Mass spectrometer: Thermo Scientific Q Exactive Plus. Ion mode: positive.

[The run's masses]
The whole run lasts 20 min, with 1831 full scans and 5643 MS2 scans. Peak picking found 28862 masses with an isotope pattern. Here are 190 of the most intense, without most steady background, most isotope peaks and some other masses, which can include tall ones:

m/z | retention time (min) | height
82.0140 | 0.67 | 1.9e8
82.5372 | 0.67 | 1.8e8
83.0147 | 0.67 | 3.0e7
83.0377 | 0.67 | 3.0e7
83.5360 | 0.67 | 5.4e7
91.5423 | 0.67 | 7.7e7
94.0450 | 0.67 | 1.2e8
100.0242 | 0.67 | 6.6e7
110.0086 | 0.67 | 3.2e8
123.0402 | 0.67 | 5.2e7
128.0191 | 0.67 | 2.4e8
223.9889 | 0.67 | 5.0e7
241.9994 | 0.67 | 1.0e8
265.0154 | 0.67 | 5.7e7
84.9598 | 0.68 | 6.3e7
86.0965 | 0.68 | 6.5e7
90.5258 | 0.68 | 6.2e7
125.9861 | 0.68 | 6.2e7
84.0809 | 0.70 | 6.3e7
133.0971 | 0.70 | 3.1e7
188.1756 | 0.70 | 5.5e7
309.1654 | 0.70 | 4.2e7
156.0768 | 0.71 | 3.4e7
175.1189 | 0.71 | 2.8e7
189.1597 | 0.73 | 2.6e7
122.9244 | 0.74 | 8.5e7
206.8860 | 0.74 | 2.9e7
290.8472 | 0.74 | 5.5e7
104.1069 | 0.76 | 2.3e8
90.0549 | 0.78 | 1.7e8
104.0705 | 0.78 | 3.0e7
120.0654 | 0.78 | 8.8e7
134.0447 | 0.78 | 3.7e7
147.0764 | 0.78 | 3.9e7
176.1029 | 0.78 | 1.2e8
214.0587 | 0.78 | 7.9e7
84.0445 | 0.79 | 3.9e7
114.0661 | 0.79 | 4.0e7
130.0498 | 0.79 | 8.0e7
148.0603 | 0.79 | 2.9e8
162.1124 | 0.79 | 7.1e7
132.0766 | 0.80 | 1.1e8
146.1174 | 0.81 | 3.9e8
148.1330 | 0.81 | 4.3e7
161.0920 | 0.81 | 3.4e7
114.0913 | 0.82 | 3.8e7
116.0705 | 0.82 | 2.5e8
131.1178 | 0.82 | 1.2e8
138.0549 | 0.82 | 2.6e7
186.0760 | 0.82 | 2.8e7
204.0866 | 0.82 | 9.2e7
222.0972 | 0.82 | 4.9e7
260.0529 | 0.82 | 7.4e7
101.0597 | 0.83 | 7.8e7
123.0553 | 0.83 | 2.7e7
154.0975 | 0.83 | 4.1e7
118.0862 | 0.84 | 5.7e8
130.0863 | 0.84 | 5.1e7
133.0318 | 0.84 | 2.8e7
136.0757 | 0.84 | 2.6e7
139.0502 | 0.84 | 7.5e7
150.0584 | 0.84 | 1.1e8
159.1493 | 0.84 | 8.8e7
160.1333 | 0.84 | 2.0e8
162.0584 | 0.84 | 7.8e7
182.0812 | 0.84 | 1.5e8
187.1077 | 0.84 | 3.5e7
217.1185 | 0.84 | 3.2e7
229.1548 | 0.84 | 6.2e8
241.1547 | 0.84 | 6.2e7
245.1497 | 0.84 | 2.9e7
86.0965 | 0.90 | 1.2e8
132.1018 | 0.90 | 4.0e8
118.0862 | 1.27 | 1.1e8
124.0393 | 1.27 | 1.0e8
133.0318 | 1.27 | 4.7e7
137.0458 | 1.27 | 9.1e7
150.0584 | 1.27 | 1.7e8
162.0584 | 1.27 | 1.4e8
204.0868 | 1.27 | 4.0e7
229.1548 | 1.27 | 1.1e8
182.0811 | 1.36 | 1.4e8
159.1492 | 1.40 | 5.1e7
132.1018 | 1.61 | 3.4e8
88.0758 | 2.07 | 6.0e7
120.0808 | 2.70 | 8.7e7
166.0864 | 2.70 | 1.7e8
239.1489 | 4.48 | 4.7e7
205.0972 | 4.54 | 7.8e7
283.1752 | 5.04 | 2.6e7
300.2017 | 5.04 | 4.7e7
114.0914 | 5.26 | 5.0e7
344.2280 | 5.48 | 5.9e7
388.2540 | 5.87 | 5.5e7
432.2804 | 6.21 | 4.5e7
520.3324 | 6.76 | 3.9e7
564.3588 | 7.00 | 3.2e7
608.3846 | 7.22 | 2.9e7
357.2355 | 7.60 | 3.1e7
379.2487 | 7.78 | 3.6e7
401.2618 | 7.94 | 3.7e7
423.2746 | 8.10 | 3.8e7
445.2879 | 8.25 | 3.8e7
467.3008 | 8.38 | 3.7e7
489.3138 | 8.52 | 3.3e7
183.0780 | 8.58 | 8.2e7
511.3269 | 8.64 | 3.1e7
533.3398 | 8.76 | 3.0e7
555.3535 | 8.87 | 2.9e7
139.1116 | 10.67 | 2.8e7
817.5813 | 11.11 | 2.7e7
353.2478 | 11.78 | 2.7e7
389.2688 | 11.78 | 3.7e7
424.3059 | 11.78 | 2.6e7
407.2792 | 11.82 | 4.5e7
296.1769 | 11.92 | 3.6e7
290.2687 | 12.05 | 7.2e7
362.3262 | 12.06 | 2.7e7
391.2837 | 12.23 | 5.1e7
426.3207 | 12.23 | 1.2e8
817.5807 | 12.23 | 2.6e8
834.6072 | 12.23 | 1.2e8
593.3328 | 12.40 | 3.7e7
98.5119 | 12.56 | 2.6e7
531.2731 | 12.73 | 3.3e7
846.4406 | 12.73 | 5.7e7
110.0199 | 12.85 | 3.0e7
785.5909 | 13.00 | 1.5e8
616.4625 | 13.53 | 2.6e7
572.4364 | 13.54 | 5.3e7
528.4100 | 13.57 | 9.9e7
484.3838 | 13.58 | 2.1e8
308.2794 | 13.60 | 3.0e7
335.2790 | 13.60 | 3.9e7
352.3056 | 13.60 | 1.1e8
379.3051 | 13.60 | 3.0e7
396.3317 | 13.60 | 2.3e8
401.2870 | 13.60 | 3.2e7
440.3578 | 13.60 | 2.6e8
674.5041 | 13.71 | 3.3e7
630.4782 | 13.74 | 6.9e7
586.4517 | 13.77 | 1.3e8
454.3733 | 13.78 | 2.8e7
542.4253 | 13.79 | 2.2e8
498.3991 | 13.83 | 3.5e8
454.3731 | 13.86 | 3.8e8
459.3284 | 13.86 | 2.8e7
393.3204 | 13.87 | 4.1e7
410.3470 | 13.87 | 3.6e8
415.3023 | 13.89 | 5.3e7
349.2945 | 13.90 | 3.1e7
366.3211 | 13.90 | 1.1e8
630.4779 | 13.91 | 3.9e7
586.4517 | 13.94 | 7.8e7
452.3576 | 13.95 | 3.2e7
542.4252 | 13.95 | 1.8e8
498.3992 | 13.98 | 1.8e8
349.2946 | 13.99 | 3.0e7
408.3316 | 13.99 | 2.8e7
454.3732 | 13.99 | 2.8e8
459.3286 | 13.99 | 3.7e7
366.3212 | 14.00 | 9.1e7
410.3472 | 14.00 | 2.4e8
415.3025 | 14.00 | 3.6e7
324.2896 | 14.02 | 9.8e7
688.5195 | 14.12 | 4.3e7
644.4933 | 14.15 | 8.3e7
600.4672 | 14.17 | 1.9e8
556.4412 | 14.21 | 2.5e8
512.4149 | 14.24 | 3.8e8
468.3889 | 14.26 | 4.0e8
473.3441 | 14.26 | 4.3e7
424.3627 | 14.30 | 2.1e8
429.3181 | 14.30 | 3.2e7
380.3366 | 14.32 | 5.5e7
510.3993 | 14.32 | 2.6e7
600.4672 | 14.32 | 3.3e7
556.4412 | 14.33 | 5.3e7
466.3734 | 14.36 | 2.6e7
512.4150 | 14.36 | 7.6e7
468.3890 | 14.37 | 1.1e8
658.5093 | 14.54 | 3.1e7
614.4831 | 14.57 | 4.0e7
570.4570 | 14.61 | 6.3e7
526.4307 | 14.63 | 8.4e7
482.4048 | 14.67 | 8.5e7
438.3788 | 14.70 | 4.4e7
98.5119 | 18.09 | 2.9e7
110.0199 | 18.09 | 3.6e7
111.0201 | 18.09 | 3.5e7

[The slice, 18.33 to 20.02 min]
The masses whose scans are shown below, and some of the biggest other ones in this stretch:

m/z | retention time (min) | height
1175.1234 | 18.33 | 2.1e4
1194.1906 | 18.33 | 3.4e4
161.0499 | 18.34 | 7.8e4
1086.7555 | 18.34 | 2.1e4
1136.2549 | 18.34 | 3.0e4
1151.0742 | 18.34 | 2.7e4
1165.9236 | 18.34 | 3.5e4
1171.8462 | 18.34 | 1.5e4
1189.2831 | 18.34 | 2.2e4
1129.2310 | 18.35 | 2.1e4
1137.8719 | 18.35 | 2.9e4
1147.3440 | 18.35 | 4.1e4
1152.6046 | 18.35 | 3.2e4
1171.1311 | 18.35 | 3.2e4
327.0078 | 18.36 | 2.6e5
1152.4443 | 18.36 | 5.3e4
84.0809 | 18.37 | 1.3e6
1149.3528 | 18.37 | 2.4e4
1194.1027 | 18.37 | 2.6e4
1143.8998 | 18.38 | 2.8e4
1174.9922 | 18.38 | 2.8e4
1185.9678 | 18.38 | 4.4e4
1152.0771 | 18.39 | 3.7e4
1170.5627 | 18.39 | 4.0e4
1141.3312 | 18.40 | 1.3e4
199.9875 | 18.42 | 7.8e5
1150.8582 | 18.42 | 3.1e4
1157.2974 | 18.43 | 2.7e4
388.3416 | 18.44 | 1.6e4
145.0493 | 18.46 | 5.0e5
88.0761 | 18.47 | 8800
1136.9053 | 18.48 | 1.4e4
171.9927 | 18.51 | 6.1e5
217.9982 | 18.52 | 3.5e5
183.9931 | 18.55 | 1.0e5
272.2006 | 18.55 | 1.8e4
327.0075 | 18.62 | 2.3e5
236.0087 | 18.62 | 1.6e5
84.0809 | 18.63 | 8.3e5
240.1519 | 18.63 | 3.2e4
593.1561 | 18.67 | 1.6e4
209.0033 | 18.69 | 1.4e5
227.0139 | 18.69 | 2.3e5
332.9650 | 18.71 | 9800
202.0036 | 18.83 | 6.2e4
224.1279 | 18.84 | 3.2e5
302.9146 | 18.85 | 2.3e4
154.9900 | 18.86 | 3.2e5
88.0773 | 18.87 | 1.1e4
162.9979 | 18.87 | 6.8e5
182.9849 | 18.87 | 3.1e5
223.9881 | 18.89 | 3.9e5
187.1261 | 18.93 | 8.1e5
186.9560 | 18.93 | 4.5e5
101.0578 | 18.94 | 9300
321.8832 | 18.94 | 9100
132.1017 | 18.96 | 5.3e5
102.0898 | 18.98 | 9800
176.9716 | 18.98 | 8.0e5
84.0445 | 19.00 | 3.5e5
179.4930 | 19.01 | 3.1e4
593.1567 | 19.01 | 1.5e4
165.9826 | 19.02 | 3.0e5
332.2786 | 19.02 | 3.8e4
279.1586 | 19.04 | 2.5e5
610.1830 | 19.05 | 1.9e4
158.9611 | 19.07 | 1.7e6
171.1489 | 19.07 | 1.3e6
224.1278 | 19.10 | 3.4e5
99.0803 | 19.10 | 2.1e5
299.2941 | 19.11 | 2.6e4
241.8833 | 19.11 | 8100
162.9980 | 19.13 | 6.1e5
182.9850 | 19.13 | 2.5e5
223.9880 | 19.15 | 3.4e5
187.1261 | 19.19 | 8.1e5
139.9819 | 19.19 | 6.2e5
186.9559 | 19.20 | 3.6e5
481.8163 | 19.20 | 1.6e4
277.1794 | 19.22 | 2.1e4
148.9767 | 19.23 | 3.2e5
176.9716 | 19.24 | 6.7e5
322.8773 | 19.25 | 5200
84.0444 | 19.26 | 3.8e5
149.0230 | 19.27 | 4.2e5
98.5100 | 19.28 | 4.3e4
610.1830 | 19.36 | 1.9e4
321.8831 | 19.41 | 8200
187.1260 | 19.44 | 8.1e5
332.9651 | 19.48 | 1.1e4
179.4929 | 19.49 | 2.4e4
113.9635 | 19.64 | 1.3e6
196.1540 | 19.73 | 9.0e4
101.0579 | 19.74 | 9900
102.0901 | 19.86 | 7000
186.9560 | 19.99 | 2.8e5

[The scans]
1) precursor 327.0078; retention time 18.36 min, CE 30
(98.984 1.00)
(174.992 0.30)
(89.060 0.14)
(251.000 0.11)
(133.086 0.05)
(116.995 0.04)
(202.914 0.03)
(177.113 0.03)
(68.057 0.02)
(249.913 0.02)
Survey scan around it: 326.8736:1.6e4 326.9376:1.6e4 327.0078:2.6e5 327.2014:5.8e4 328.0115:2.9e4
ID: Ion formula C9H19Cl3O4P+; adduct and structure open. (p = 0.98). Class: Organic phosphoric acids and derivatives.
Ranked candidates for C9H18Cl3O4P [M+H]+:
Tris(1-chloro-2-propyl)phosphate, CC(CCl)OP(=O)(OC(C)CCl)OC(C)CCl: 0.28
bis(1-chloropropan-2-yl) 2-chloropropyl phosphate, CC(Cl)COP(=O)(OC(C)CCl)OC(C)CCl: 0.05
Tris(2-chloropropyl) phosphate, CC(Cl)COP(=O)(OCC(C)Cl)OCC(C)Cl: 0.04
other: 0.63

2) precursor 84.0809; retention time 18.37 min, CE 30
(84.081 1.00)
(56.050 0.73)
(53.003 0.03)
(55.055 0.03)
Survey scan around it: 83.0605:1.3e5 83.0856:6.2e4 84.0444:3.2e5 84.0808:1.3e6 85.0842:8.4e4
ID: Ion formula C5H10N+; adduct and structure open. (p = 1.00).
Annotated peaks:
84.081 C5H10N+ precursor
56.050 C3H6N+ (C2H4 lost)
55.055 C4H7+ (CH3N lost)

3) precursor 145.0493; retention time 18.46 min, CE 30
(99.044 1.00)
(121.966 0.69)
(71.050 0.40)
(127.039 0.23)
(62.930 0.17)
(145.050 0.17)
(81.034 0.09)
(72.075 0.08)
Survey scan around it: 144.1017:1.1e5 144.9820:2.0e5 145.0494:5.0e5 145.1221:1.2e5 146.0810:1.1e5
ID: Ion formula C6H9O4+; adduct and structure open. (p = 0.99).
Annotated peaks:
145.050 C6H9O4+ precursor
127.039 C6H7O3+ (H2O lost)
99.044 C5H7O2+ (CH2O2 lost)
81.034 C5H5O+ (CH2O2 + H2O lost)
71.050 C4H7O+ (C2H2O3 lost)

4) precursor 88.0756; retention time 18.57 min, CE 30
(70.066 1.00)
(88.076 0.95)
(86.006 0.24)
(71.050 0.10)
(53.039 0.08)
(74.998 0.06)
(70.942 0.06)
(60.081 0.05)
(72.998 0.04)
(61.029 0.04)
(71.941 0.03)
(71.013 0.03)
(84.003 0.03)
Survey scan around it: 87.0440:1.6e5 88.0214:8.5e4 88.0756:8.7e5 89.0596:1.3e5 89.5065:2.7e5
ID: Ion C4H10NO+, likely [M+H]+ of C4H9NO; structure open. (p = 0.91).
Annotated peaks:
88.076 C4H10NO+ precursor
71.050 C4H7O+ (NH3 lost)
70.066 C4H8N+ (H2O lost)
60.081 C3H10N+ (CO lost)
53.039 C4H5+ (H2O + NH3 lost)

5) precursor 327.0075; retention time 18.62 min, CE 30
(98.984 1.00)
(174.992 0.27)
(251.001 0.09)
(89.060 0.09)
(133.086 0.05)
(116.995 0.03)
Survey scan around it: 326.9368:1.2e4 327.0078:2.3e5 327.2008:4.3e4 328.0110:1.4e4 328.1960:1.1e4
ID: Tentative composition C9H19Cl3O4P+. (p = 0.80).
Ranked candidates for C9H18Cl3O4P [M+H]+:
Tris(2-chloropropyl) phosphate, CC(Cl)COP(=O)(OCC(C)Cl)OCC(C)Cl: 0.19
Tris(1-chloro-2-propyl)phosphate, CC(CCl)OP(=O)(OC(C)CCl)OC(C)CCl: 0.17
bis(1-chloropropan-2-yl) 2-chloropropyl phosphate, CC(Cl)COP(=O)(OC(C)CCl)OC(C)CCl: 0.06
1-chloropropan-2-yl bis(2-chloropropyl) phosphate, CC(Cl)COP(=O)(OCC(C)Cl)OC(C)CCl: 0.04
Tris(3-chloropropyl) phosphate, O=P(OCCCCl)(OCCCCl)OCCCCl: 0.04
other: 0.50

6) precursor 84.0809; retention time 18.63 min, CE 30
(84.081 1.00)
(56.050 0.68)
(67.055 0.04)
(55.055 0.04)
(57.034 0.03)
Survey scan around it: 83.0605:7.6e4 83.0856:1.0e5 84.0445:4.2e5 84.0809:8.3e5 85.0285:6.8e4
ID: Ion formula C5H10N+; adduct and structure open. (p = 1.00).
Annotated peaks:
84.081 C5H10N+ precursor
67.055 C5H7+ (NH3 lost)
56.050 C3H6N+ (C2H4 lost)
55.055 C4H7+ (CH3N lost)
Ranked candidates:
Prolinol, OCC1CCCN1 as [M+H-H2O]+: 0.14
piperidin-3-ol, OC1CCCNC1 as [M+H-H2O]+: 0.10
Tetrahydropyridine, C1=CNCCC1 as [M+H]+: 0.05
other: 0.71

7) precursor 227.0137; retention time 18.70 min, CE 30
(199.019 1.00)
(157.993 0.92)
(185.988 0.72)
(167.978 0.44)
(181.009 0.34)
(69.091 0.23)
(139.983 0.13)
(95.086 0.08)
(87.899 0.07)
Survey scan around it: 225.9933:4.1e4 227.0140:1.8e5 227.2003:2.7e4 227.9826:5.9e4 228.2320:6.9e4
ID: Losses from the precursor: CO to 199.019, CH2O2 to 181.009. No confident formula. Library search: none.

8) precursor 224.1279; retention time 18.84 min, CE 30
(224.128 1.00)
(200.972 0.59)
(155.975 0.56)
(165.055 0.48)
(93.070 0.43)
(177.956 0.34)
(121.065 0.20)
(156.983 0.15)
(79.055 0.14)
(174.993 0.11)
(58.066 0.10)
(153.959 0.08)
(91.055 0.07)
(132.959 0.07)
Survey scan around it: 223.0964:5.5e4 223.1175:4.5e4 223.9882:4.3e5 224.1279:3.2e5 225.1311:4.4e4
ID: Tentative composition C12H18NO3+. The spectrum may be mixed.

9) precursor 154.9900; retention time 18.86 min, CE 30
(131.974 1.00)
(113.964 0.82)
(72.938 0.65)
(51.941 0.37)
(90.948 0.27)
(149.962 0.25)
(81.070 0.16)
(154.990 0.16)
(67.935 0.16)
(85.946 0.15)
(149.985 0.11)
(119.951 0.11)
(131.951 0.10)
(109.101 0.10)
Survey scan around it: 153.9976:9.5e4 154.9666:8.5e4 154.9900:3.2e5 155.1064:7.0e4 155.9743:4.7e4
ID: Likely inorganic or metal-containing ion. (p = 0.80)

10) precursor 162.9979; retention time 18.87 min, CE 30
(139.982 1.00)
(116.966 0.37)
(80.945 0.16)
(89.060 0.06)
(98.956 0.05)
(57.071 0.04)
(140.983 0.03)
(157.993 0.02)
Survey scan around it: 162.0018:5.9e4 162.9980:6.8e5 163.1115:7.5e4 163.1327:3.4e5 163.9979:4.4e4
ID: Likely inorganic or metal-containing ion. (p = 0.80)

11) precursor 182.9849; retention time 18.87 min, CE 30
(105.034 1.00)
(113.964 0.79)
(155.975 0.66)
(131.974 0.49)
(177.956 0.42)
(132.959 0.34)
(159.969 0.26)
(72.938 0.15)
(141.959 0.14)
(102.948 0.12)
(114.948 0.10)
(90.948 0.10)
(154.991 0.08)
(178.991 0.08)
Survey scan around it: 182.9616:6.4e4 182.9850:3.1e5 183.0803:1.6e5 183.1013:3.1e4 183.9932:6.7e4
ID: Likely inorganic or metal-containing ion. (p = 0.80)

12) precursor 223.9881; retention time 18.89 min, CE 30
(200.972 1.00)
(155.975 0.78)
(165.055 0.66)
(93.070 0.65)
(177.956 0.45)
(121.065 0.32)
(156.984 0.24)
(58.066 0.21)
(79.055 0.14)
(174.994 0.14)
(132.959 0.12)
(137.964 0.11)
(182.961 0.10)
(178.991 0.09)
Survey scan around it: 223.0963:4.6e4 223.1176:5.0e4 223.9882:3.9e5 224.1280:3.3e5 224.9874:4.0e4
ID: Likely inorganic or metal-containing ion. This scan alone may not settle the call. (p = 0.78)

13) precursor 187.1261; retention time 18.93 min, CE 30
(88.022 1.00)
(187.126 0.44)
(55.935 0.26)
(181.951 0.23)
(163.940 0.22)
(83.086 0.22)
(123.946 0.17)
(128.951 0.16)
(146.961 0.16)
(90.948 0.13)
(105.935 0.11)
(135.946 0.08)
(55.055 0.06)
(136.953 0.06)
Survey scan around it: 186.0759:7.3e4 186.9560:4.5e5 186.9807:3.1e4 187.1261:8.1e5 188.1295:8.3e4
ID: Ion formula C9H19N2S+; adduct and structure open. This scan alone may not settle the call.

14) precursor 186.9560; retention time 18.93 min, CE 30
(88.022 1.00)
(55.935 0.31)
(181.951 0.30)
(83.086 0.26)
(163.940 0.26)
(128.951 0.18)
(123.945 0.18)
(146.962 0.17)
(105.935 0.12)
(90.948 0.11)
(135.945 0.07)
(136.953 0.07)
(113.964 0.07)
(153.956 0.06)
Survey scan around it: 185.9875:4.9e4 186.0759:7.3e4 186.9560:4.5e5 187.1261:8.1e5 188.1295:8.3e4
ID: Likely inorganic or metal-containing ion. (p = 0.80) The spectrum may be mixed.

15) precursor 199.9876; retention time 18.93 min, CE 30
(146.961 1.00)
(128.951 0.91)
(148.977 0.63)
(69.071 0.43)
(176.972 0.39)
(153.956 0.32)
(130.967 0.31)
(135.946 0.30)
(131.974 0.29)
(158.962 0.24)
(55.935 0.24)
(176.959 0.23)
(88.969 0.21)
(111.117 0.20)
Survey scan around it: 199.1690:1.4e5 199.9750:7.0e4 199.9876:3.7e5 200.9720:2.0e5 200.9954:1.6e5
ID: Likely inorganic or metal-containing ion. (p = 0.80)

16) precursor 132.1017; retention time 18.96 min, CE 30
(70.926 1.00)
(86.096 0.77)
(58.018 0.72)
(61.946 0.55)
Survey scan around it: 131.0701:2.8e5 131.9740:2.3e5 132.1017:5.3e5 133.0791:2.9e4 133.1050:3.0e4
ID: Ion C6H14NO2+, likely [M+H]+ of C6H13NO2; structure open. Some main peaks are unassigned, so the spectrum may be mixed.

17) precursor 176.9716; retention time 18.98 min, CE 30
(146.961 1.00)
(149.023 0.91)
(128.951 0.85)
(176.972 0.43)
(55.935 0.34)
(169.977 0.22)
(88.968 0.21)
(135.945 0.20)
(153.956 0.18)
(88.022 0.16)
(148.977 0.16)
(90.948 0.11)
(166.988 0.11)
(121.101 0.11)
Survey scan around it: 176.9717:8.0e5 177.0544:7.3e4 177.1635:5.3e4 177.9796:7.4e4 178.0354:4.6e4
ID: Likely inorganic or metal-containing ion. (p = 0.80)

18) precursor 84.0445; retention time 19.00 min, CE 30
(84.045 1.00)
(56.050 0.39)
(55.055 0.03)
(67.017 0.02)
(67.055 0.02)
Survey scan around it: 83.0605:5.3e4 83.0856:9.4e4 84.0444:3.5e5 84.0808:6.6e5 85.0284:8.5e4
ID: Ion C4H6NO+, likely [M+H]+ of C4H5NO; structure open. (p = 0.80) The spectrum may be mixed.
Annotated peaks:
84.045 C4H6NO+ precursor
67.017 C4H3O+ (NH3 lost)
56.050 C3H6N+ (CO lost)

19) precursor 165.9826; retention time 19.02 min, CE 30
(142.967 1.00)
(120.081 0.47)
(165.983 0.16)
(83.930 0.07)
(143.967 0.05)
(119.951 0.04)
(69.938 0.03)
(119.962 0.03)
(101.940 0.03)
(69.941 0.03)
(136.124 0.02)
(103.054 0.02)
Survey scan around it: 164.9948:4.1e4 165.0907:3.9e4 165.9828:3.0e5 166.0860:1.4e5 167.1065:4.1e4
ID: Likely inorganic or metal-containing ion. (p = 0.80)

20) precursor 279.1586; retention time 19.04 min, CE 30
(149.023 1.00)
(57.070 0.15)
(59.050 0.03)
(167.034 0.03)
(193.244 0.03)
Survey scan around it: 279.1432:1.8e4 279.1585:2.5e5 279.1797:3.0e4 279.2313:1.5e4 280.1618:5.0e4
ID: Ion C16H23O4+, likely [M+H]+ of C16H22O4; structure open. (p = 0.99). Class: Benzene and substituted derivatives.
Annotated peaks:
149.023 C8H5O3+
57.070 C4H9+
Ranked candidates for C16H22O4 [M+H]+:
Diisobutyl phthalate, CC(C)COC(=O)c1ccccc1C(=O)OCC(C)C: 0.28
Dibutyl phthalate, CCCCOC(=O)c1ccccc1C(=O)OCCCC: 0.16
MEHP, CCCCC(CC)COC(=O)c1ccccc1C(=O)O: 0.03
other: 0.53

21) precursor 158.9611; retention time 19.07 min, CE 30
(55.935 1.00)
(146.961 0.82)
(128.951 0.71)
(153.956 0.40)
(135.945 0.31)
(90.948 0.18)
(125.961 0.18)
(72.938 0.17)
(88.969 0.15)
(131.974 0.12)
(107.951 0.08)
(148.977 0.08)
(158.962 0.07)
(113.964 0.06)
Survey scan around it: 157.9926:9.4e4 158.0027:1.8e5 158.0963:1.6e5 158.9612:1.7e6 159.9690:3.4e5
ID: Likely inorganic or metal-containing ion. (p = 0.80)

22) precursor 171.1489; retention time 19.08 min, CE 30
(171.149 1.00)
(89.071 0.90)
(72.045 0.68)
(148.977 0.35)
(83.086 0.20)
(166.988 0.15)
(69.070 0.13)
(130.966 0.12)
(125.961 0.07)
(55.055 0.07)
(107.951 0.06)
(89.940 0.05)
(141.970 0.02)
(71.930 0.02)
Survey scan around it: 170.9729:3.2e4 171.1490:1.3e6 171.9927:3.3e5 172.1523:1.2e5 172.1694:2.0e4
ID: Ion C9H19N2O+, likely [M+H]+ of C9H18N2O; structure open. (p = 0.87).
Annotated peaks:
171.149 C9H19N2O+ precursor
89.071 C3H9N2O+ (C6H10 lost)
83.086 C6H11+ (C3H8N2O lost)
72.045 C3H6NO+ (C6H13N lost)
69.070 C5H9+
55.055 C4H7+
Ranked candidates for C9H18N2O [M+H]+:
3-Cyclohexyl-1,1-dimethylurea, CN(C)C(=O)NC1CCCCC1: 0.49
other: 0.51

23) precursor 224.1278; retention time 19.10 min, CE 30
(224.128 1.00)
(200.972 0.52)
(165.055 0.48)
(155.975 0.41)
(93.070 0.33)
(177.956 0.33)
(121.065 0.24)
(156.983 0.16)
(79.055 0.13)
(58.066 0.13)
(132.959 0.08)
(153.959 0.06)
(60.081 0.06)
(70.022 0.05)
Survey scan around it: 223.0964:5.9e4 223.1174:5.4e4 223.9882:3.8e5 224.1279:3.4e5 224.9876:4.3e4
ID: Tentative composition C12H18NO3+. The spectrum may be mixed.

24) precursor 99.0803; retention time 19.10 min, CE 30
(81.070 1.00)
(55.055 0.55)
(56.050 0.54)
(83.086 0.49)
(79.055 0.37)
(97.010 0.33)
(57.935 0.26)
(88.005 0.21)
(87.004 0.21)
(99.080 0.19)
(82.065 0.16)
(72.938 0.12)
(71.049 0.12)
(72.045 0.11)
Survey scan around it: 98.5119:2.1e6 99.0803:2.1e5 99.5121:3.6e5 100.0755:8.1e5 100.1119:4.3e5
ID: Ion C6H11O+, likely [M+H]+ of C6H10O; structure open. The spectrum may be mixed.

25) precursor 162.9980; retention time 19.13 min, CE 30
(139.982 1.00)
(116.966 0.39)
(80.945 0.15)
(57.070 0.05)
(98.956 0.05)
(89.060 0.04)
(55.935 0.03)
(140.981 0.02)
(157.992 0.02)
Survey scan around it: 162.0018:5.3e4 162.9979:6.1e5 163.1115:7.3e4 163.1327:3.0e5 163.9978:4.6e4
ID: Likely inorganic or metal-containing ion. (p = 0.80)

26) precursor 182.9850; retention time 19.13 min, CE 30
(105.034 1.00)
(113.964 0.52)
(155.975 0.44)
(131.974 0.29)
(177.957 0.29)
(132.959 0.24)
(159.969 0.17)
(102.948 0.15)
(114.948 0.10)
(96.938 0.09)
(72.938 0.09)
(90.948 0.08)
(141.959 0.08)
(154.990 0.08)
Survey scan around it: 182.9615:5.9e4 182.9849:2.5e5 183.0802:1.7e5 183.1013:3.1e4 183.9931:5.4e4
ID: Likely inorganic or metal-containing ion. (p = 0.80) The spectrum may be mixed.

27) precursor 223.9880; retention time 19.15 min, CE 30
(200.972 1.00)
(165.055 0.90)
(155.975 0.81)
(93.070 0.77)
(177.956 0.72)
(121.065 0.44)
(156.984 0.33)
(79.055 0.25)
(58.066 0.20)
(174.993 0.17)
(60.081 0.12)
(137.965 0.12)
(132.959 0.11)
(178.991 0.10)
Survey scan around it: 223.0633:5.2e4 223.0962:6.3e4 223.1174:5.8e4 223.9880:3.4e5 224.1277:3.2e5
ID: No confident formula. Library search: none. The spectrum may be mixed.

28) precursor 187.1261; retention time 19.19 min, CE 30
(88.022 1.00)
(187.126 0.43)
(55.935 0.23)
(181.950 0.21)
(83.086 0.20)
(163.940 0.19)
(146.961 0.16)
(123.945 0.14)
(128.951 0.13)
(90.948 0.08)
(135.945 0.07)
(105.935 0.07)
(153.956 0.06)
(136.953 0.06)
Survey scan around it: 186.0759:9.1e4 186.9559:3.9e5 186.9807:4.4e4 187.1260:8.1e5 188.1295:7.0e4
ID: Tentative composition C9H19N2S+. This spectrum alone may not be enough to confirm it. (p = 0.80).
Annotated peaks:
187.126 C9H19N2S+ precursor
88.022 C3H6NS+ (C6H13N lost)
83.086 C6H11+
Ranked candidates for C9H18N2S [M+H]+:
3-cyclohexyl-1,1-dimethylthiourea, CN(C)C(=S)NC1CCCCC1: 0.41
other: 0.59

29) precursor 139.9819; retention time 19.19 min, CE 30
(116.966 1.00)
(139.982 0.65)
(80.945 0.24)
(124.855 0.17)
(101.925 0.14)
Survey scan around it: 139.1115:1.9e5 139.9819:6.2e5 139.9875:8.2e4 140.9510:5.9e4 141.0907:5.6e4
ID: Likely inorganic or metal-containing ion. (p = 0.80)

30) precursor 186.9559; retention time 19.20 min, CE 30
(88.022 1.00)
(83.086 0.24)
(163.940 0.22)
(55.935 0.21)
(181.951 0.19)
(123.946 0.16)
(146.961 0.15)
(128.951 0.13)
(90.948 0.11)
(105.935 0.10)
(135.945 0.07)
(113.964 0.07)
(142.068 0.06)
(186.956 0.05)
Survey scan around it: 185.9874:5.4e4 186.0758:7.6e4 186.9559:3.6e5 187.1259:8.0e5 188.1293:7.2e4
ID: Likely inorganic or metal-containing ion. (p = 0.80) The spectrum may be mixed.

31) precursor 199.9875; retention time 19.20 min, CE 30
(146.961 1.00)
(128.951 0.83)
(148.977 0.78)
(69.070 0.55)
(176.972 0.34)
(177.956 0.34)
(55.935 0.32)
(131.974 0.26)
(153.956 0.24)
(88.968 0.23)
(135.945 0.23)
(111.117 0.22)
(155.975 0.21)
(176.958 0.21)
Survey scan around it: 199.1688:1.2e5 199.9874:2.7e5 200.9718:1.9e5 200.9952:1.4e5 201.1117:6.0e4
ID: Likely inorganic or metal-containing ion. (p = 0.80)

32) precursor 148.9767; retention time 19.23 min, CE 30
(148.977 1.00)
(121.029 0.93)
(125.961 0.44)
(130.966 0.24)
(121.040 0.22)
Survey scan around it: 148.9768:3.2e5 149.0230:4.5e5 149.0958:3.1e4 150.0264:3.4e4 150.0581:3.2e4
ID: Reads as iron adduct ion (FeC2H7NO3+). (p = 0.94) The spectrum may be mixed.

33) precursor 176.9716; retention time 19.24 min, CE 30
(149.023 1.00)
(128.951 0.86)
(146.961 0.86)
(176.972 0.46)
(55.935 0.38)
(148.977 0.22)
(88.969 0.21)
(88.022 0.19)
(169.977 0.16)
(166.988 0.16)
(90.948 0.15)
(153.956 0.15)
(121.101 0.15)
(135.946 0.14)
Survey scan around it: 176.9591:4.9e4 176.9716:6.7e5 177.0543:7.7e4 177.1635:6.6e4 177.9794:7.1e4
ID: Likely inorganic or metal-containing ion. (p = 0.80)

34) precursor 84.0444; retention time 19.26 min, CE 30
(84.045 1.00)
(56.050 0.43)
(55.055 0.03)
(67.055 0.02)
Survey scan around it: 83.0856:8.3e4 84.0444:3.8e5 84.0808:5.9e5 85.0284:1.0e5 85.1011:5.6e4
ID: Ion C4H6NO+, likely [M+H]+ of C4H5NO; structure open. (p = 0.80) The spectrum may be mixed.
Annotated peaks:
84.045 C4H6NO+ precursor
56.050 C3H6N+ (CO lost)

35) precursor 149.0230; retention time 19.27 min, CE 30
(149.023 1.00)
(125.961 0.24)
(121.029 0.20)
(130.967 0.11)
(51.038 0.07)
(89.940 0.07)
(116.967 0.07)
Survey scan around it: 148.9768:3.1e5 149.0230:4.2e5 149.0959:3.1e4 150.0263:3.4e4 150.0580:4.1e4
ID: Ion formula C8H5O3+; adduct and structure open. This scan alone may not settle the call. The spectrum may be mixed.

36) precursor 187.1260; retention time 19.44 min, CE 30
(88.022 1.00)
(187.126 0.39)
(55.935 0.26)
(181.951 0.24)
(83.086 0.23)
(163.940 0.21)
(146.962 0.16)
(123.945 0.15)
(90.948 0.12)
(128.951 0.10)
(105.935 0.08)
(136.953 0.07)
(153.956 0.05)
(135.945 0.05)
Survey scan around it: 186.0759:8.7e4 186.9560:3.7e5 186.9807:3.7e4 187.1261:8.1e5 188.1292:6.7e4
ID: [M+H]+ of C9H18N2S; a weak lead is 3-cyclohexyl-1,1-dimethylthiourea, CN(C)C(=S)NC1CCCCC1 or something close to it.

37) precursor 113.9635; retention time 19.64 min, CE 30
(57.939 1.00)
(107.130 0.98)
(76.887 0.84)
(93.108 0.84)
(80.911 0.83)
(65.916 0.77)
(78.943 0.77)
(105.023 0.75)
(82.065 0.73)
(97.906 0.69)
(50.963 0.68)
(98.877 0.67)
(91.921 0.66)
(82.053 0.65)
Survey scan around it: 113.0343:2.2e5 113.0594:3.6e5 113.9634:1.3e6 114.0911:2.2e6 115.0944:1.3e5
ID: Likely inorganic or metal-containing ion. (p = 0.65) The spectrum may be mixed.

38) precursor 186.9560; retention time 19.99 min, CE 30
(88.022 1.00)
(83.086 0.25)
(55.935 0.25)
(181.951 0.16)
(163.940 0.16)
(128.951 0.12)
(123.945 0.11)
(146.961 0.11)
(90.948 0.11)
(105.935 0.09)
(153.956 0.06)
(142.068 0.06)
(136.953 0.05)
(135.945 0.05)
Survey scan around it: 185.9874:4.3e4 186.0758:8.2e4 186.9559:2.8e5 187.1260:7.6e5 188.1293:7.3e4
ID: Likely inorganic or metal-containing ion. (p = 0.80) The spectrum may be mixed.

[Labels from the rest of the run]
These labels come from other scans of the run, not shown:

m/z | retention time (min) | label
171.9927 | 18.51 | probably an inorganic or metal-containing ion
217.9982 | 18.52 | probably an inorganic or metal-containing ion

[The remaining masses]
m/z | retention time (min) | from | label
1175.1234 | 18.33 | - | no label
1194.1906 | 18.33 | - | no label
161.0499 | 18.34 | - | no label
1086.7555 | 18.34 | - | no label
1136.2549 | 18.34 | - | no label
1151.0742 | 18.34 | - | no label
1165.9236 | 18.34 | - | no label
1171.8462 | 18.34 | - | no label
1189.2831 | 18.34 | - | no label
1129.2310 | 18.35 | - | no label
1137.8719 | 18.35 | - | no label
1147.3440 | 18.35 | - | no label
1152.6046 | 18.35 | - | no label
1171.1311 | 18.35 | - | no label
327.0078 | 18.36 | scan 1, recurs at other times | C9H19Cl3O4P+ (perhaps background, or a peak's tail)
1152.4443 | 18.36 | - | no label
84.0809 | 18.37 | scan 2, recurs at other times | C5H10N+ (perhaps background, or a peak's tail)
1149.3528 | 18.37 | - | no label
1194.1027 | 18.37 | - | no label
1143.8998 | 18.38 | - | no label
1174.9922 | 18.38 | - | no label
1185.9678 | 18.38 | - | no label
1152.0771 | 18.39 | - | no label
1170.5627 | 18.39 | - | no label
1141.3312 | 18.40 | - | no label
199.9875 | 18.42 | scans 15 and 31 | probably an inorganic or metal-containing ion
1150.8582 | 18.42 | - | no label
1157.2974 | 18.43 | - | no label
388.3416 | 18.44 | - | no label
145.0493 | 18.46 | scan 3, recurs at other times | C6H9O4+ (perhaps background, or a peak's tail)
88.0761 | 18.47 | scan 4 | probably C4H9NO [M+H]+
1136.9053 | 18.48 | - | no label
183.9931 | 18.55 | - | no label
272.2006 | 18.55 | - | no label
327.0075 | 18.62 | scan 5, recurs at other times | tentatively C9H19Cl3O4P+ (perhaps background, or a peak's tail)
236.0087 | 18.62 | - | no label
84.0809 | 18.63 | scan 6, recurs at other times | C5H10N+ (perhaps background, or a peak's tail)
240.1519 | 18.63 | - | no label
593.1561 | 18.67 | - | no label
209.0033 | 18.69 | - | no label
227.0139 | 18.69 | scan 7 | no label
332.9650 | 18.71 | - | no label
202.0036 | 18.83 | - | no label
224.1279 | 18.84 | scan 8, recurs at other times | tentatively C12H18NO3+ (the spectrum may be mixed) (perhaps background, or a peak's tail)
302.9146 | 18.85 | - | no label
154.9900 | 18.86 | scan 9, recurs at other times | probably an inorganic or metal-containing ion (perhaps background, or a peak's tail)
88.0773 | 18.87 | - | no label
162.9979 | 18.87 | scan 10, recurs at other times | probably an inorganic or metal-containing ion (perhaps background, or a peak's tail)
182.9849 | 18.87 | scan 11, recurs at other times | probably an inorganic or metal-containing ion (perhaps background, or a peak's tail)
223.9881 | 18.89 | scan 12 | probably an inorganic or metal-containing ion
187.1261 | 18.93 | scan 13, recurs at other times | probably C9H19N2S+ (perhaps background, or a peak's tail)
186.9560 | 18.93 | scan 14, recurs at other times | probably an inorganic or metal-containing ion (perhaps background, or a peak's tail)
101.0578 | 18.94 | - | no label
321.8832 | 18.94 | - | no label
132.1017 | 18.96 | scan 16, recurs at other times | probably C6H13NO2 [M+H]+ (the spectrum may be mixed) (perhaps background, or a peak's tail)
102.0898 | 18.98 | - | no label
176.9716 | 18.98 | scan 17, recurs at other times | probably an inorganic or metal-containing ion (perhaps background, or a peak's tail)
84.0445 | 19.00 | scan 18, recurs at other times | probably C4H5NO [M+H]+ (the spectrum may be mixed) (perhaps background, or a peak's tail)
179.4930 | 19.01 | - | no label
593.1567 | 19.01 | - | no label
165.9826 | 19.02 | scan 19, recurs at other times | probably an inorganic or metal-containing ion (perhaps background, or a peak's tail)
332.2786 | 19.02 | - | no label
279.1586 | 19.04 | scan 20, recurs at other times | probably C16H22O4 [M+H]+ (perhaps background, or a peak's tail)
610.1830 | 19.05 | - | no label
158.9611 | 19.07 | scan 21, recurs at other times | probably an inorganic or metal-containing ion (perhaps background, or a peak's tail)
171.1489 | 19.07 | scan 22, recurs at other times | probably C9H18N2O [M+H]+ (perhaps background, or a peak's tail)
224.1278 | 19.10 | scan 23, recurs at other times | tentatively C12H18NO3+ (the spectrum may be mixed) (perhaps background, or a peak's tail)
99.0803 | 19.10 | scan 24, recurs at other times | probably C6H10O [M+H]+ (the spectrum may be mixed) (perhaps background, or a peak's tail)
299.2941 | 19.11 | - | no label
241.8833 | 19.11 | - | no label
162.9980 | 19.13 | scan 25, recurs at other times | probably an inorganic or metal-containing ion (perhaps background, or a peak's tail)
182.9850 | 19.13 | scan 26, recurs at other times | probably an inorganic or metal-containing ion (perhaps background, or a peak's tail)
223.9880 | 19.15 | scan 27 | no label
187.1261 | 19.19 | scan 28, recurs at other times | tentatively C9H19N2S+ (perhaps background, or a peak's tail)
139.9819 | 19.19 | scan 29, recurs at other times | probably an inorganic or metal-containing ion (perhaps background, or a peak's tail)
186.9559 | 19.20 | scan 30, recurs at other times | probably an inorganic or metal-containing ion (perhaps background, or a peak's tail)
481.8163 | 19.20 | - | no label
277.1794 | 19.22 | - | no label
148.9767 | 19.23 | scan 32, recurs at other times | probably an iron adduct ion (perhaps background, or a peak's tail)
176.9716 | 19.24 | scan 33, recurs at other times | probably an inorganic or metal-containing ion (perhaps background, or a peak's tail)
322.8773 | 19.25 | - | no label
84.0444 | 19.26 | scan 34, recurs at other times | probably C4H5NO [M+H]+ (the spectrum may be mixed) (perhaps background, or a peak's tail)
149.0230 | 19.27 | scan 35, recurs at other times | probably C8H5O3+ (the spectrum may be mixed) (perhaps background, or a peak's tail)
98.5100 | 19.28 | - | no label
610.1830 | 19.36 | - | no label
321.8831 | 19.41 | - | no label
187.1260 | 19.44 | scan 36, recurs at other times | tentatively 3-cyclohexyl-1,1-dimethylthiourea or an isomer, C9H18N2S [M+H]+ (perhaps background, or a peak's tail)
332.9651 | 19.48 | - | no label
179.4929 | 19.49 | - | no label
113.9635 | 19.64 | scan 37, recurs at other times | probably an inorganic or metal-containing ion (perhaps background, or a peak's tail)
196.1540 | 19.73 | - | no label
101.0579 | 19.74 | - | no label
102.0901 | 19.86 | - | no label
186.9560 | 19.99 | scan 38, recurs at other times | probably an inorganic or metal-containing ion (perhaps background, or a peak's tail)